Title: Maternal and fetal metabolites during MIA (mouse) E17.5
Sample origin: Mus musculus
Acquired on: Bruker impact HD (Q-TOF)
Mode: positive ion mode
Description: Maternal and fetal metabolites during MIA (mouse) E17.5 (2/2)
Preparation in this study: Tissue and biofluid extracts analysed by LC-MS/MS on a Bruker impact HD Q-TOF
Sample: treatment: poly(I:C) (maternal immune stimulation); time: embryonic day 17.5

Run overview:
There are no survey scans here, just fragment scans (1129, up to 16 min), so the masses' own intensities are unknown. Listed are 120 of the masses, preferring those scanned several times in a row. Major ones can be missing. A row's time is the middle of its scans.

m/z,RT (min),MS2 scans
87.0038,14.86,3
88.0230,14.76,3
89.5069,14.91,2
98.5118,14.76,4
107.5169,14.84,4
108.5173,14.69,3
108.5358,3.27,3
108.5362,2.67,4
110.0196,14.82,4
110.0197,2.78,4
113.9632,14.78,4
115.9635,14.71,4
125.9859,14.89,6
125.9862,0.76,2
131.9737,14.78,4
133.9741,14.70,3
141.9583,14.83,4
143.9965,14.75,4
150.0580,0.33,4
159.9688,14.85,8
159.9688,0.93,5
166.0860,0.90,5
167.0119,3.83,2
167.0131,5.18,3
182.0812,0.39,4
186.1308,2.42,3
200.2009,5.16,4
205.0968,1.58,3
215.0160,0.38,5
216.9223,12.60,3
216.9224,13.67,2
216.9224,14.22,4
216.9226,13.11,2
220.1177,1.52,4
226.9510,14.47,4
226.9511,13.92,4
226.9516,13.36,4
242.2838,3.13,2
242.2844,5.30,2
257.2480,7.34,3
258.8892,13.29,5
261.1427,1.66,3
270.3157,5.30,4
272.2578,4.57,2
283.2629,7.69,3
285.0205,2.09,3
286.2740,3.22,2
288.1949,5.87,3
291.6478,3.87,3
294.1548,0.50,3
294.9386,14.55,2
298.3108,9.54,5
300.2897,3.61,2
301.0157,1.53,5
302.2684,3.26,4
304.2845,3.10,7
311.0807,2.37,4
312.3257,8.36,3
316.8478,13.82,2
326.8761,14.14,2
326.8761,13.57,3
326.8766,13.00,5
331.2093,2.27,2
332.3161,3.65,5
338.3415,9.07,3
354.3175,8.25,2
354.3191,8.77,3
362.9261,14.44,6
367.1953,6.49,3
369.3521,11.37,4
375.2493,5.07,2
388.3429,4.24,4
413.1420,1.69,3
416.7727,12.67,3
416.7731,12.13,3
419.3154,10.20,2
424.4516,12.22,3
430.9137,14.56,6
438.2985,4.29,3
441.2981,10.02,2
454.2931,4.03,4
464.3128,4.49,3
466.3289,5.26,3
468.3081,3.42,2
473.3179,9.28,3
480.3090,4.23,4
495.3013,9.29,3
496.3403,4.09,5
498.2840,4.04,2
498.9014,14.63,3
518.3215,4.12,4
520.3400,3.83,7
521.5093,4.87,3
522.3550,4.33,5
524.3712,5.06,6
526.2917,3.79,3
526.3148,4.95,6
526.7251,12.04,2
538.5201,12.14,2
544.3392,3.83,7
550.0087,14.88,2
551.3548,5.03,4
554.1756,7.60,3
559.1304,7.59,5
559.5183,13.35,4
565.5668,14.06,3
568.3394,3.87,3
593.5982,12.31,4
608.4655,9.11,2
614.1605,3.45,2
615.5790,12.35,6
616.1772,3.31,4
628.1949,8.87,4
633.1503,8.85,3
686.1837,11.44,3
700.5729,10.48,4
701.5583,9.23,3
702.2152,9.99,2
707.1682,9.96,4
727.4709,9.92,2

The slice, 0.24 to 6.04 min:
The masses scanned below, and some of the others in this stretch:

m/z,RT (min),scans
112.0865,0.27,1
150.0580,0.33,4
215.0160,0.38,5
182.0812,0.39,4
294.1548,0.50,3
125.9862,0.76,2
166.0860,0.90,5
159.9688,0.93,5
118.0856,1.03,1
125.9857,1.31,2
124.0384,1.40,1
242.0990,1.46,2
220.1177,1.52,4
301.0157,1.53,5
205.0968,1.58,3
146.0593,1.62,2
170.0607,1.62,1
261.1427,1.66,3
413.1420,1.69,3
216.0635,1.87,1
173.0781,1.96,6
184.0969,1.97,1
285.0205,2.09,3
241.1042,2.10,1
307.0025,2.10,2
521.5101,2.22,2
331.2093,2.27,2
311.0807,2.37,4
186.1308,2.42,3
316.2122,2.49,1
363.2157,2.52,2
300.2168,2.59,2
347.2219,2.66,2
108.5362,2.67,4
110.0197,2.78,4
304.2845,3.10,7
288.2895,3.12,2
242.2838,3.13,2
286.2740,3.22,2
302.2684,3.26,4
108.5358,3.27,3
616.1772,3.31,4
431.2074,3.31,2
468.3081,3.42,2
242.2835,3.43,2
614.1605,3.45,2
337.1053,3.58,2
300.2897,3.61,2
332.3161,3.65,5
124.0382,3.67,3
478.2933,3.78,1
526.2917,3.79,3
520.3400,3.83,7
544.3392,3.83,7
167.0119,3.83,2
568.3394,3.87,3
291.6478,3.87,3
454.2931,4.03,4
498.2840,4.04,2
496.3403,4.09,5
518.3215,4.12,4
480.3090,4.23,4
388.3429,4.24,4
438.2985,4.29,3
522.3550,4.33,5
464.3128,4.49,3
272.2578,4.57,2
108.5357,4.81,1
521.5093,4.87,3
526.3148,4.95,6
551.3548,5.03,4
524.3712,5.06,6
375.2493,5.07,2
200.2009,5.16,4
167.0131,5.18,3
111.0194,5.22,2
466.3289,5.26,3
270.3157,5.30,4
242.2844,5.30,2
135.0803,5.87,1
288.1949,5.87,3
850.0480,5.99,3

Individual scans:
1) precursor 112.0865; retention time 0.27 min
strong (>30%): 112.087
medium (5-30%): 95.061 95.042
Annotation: The ion is C5H10N3+. Confidence 1.00.
Fragment ions: 95.061 = C5H7N2+ (NH3 lost); 112.087 = C5H10N3+ precursor
Ranked candidates for C5H9N3 [M+H]+: Betazole, NCCc1ccn[nH]1 (10%); other (90%)

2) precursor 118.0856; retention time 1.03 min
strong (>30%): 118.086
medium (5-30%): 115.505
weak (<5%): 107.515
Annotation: Ion formula probably C5H12NO2+. A better scan would help confirm this.

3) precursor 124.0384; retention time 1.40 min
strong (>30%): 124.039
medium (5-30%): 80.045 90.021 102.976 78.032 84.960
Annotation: Ion formula probably C6H6NO2+.

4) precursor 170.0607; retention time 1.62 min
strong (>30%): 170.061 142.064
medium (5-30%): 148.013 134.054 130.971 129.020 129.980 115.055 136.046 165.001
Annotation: Ion formula probably C11H8NO+.

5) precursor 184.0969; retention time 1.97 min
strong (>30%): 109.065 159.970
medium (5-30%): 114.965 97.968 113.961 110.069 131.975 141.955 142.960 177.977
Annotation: Ion formula probably C9H14NO3+. Much of the strong signal is not assigned to this ion.

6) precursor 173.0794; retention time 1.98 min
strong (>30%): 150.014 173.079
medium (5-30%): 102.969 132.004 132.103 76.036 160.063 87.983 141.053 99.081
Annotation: Precursor loses CH4O to 141.053.

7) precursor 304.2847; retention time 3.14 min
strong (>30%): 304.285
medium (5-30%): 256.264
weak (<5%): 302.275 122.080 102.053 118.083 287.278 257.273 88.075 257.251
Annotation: Ion formula probably C17H38NO3+. Confidence 0.80.
Fragment ions: 88.075 = C4H10NO+; 122.080 = C4H12NO3+ (C13H26 lost); 256.264 = C16H34NO+ (CH4O2 lost); 304.285 = C17H38NO3+ precursor

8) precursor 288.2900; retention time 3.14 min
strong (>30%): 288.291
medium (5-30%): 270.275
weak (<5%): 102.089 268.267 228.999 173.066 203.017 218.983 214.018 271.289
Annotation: Ion formula probably C17H38NO2+.

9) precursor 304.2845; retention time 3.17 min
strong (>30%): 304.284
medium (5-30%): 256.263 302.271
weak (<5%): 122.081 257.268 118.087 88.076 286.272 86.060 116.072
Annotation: Tentatively N,N-bis(2-hydroxyethyl)tridecan-1-amine oxide, CCCCCCCCCCCCC[N+]([O-])(CCO)CCO or a related isomer (C17H37NO3, [M+H]+). Confidence 0.52. Likely class: Organonitrogen compounds.
Fragment ions: 86.060 = C4H8NO+; 88.076 = C4H10NO+; 118.087 = C5H12NO2+ (C12H26O lost); 122.081 = C4H12NO3+ (C13H26 lost); 256.263 = C16H34NO+ (CH4O2 lost); 304.284 = C17H38NO3+ precursor
Ranked candidates for C17H37NO3 [M+H]+: N,N-bis(2-hydroxyethyl)tridecan-1-amine oxide, CCCCCCCCCCCCC[N+]([O-])(CCO)CCO (39%); other (61%)

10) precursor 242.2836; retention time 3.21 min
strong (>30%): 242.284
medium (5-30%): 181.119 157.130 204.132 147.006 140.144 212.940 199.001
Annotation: Ion formula probably C16H36N+.

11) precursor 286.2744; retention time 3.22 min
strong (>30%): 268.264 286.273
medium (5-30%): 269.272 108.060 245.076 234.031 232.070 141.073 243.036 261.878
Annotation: Likely formula C17H35NO2 ([M+H]+, ion C17H36NO2+). Confidence 0.73.
Fragment ions: 268.264 = C17H34NO+ (H2O lost); 286.273 = C17H36NO2+ precursor
Ranked candidates for C17H35NO2 [M+H]+: 3-dehydro-15-methylhexadecasphinganine, CC(C)CCCCCCCCCCCC(=O)C(N)CO (13%); other (87%)

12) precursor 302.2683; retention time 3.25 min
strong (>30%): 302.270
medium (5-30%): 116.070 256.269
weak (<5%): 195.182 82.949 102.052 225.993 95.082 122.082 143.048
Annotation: Ion formula probably C17H36NO3+.

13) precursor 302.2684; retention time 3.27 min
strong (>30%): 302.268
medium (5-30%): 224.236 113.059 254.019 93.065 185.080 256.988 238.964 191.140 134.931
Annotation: Ion formula probably C17H36NO3+. A better scan would help confirm this.

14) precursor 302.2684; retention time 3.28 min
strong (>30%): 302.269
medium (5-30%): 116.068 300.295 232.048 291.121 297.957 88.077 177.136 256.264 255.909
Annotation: Ion formula probably C17H36NO3+. A better scan would help confirm this.

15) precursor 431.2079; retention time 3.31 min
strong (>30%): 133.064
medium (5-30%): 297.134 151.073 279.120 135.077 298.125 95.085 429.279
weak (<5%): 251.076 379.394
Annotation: Ion formula probably C24H31O7+. A better scan would help confirm this. Confidence 0.82.
Fragment ions: 95.085 = C7H11+; 133.064 = C9H9O+; 297.134 = C15H21O6+ (C9H10O lost)

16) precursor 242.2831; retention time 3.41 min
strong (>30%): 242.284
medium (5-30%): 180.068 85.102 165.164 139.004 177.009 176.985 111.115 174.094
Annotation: Ion formula probably C16H36N+.

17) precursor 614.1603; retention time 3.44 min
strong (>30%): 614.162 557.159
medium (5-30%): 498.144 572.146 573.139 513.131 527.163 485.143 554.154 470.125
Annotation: Precursor loses C2H2O to 572.146. Ranked ion formulas (unconfirmed): C26H29N3NaO13+, score 0.08.

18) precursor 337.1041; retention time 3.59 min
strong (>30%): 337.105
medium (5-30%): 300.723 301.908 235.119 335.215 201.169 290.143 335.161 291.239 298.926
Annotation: The ion is C18H18NaO5+. Another ion of the same compound would help confirm this.

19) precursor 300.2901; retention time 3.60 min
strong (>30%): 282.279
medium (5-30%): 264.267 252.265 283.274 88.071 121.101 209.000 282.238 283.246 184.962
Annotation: Likely formula C18H37NO2 ([M+H]+, ion C18H38NO2+). Confidence 0.75.
Fragment ions: 121.101 = C9H13+; 264.267 = C18H34N+ (2 H2O lost); 282.279 = C18H36NO+ (H2O lost)

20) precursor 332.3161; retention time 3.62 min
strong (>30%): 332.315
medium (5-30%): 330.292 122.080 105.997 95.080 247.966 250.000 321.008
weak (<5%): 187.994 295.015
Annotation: Ion formula probably C19H42NO3+. A better scan would help confirm this.

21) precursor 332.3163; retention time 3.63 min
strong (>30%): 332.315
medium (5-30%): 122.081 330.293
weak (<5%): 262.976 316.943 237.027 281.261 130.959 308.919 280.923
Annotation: Ion formula probably C19H42NO3+. A better scan would help confirm this.

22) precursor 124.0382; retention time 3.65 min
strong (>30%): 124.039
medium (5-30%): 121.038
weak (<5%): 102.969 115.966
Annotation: Ion formula probably C6H6NO2+. A better scan would help confirm this.

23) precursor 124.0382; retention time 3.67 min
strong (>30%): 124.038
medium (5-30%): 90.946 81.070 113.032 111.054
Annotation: Ion formula probably C6H6NO2+. A better scan would help confirm this.

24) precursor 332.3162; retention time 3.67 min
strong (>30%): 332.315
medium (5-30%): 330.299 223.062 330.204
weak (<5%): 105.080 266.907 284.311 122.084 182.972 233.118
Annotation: Ion formula probably C19H42NO3+.

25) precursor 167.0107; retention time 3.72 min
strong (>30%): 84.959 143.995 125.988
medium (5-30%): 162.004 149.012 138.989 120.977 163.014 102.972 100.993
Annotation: Reads as inorganic or metal-containing ion. Confidence 0.80.

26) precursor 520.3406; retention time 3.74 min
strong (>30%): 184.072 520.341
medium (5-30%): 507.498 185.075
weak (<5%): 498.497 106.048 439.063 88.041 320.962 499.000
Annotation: A weak lead: LPC 18:2, C26H50NO7P, [M+H]+. Confidence 0.58.
Fragment ions: 184.072 = C5H15NO4P+; 520.341 = C26H51NO7P+ precursor

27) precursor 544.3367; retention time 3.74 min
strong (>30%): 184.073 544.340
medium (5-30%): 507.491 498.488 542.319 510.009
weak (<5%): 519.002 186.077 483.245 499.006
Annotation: Likely formula C28H50NO7P ([M+H]+, ion C28H51NO7P+). A better scan would help confirm this. Confidence 0.75.
Fragment ions: 184.073 = C5H15NO4P+; 544.340 = C28H51NO7P+ precursor

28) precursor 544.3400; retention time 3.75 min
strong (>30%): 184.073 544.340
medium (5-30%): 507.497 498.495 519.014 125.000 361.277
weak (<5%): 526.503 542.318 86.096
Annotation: Likely formula C28H50NO7P ([M+H]+, ion C28H51NO7P+). Confidence 0.88. Likely class: Glycerophospholipids.
Fragment ions: 125.000 = C2H6O4P+; 184.073 = C5H15NO4P+; 544.340 = C28H51NO7P+ precursor

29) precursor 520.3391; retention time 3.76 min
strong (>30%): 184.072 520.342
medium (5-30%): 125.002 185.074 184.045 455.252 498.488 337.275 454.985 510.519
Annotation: A weak lead: LPC 18:2, C26H50NO7P, [M+H]+. Confidence 0.58.
Fragment ions: 184.072 = C5H15NO4P+; 337.275 = C21H37O3+ (C5H14NO4P lost); 520.342 = C26H51NO7P+ precursor

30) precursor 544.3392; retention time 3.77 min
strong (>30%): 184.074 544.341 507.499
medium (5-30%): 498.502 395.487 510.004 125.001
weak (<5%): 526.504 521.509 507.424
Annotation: Likely formula C28H50NO7P ([M+H]+, ion C28H51NO7P+). Confidence 0.81. Likely class: Glycerophospholipids.
Fragment ions: 125.001 = C2H6O4P+; 184.074 = C5H15NO4P+; 544.341 = C28H51NO7P+ precursor

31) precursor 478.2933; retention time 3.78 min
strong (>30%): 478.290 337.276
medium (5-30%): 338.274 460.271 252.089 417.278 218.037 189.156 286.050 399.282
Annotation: Lipid: LPE 18:2 (C23H44NO7P, [M+H]+).
Fragment ions: 337.276 = C21H37O3+ (C2H8NO4P lost); 417.278 = C22H42O5P+ (CH3NO2 lost); 478.290 = C23H45NO7P+ precursor

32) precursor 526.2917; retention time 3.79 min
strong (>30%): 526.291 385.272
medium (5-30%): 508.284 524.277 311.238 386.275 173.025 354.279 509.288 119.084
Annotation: Ion formula probably C27H45NO7P+.

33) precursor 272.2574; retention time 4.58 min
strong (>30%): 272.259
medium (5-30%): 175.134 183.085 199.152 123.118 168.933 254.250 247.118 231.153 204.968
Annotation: The ion is C16H34NO2+. A better scan would help confirm this.

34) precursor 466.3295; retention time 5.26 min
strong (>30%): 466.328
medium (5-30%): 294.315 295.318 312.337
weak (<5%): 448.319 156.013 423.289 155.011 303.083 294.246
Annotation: The ion is C23H49NO6P+. Confidence 0.95. Likely class: Glycerophospholipids.
Fragment ions: 155.011 = C3H8O5P+; 294.315 = C20H40N+ (C3H9O6P lost); 423.289 = C21H44O6P+ (C2H5N lost); 448.319 = C23H47NO5P+ (H2O lost); 466.328 = C23H49NO6P+ precursor

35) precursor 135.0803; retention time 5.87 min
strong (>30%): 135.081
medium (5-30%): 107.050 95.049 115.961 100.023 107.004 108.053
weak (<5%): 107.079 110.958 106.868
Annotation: Likely formula C9H10O ([M+H]+, ion C9H11O+).

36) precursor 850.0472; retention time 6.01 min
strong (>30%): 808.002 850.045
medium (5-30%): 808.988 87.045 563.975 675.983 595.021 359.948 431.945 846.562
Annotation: Precursor loses C3H6 to 808.002.

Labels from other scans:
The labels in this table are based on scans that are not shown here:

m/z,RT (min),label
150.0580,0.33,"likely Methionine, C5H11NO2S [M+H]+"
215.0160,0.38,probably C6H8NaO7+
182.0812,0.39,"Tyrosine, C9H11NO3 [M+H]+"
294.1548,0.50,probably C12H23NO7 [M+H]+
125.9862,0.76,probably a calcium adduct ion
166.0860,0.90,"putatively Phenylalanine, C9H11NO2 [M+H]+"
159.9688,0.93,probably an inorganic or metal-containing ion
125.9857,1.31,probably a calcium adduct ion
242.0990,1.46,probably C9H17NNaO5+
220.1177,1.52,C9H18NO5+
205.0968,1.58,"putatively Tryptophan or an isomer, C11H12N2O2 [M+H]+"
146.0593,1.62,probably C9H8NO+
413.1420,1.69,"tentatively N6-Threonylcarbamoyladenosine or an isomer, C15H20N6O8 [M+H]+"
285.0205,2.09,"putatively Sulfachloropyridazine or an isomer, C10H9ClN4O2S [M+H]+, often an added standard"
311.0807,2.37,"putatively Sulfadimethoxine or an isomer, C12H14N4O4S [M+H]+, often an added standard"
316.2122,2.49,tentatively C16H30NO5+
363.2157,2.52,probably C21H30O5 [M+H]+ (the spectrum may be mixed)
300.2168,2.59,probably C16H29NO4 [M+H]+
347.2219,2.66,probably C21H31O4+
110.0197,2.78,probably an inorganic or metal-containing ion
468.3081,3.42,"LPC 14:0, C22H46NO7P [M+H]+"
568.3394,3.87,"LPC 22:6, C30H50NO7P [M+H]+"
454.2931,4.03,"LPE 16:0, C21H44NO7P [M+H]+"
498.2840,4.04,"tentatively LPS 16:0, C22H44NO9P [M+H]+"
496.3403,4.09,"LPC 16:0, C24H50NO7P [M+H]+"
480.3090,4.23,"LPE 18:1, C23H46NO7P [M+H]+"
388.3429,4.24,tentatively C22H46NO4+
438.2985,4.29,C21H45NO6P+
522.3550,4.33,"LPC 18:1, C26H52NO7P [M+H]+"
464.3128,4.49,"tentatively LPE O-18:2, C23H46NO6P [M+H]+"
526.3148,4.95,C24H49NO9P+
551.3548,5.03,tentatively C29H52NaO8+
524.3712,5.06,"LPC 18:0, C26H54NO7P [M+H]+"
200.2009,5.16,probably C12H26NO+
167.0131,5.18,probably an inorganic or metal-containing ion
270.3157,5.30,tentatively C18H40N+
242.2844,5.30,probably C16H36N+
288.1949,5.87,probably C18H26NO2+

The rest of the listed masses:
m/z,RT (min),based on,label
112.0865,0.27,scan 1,C5H10N3+
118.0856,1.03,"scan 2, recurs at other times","tentatively C5H12NO2+ (perhaps background, or a peak's tail)"
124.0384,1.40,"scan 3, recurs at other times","tentatively C6H6NO2+ (perhaps background, or a peak's tail)"
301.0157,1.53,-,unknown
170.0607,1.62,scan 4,tentatively C11H8NO+
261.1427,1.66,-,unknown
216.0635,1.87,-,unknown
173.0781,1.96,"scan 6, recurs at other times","unknown (perhaps background, or a peak's tail)"
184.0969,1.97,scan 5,tentatively C9H14NO3+ (the spectrum may be mixed)
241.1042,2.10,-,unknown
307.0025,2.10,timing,"probably [M+Na]+ of the molecule that gives 285.0205 (putatively Sulfachloropyridazine or an isomer), often an added standard"
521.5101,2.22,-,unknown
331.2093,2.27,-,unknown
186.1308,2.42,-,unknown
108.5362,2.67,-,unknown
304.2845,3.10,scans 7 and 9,"tentatively N,N-bis(2-hydroxyethyl)tridecan-1-amine oxide or an isomer, C17H37NO3 [M+H]+, usually a lab contaminant"
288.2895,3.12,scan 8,tentatively C17H38NO2+
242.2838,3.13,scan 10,tentatively C16H36N+
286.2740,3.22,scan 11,probably C17H35NO2 [M+H]+
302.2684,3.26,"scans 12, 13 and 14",tentatively C17H36NO3+
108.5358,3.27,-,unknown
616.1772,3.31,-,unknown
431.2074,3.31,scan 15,tentatively C24H31O7+
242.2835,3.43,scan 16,tentatively C16H36N+
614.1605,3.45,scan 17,unknown
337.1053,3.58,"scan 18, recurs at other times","probably C18H18NaO5+ (perhaps background, or a peak's tail)"
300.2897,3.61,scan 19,probably C18H37NO2 [M+H]+
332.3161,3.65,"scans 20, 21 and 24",tentatively C19H42NO3+
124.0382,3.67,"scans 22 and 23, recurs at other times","tentatively C6H6NO2+ (perhaps background, or a peak's tail)"
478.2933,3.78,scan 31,"LPE 18:2, C23H44NO7P [M+H]+"
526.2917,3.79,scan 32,tentatively C27H45NO7P+
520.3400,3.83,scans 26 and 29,"tentatively LPC 18:2, C26H50NO7P [M+H]+"
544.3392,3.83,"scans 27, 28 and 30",probably C28H50NO7P [M+H]+
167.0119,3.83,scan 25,probably an inorganic or metal-containing ion
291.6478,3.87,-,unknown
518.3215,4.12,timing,probably [M+Na]+ of the molecule that gives 496.3403 (LPC 16:0)
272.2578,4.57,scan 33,probably C16H34NO2+
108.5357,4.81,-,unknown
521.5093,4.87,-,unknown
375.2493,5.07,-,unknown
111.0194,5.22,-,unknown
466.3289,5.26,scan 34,C23H49NO6P+
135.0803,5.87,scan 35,probably C9H10O [M+H]+
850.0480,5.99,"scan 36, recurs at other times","unknown (perhaps background, or a peak's tail)"

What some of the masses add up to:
- At 2.09 min, 2 masses probably come from one molecule, putatively Sulfachloropyridazine or an isomer (C10H9ClN4O2S), often an added standard: 285.0205 [M+H]+ and 307.0025 [M+Na]+.
- At 4.09 min, 2 masses probably come from one molecule, LPC 16:0 (C24H50NO7P): 496.3403 [M+H]+ and 518.3215 [M+Na]+.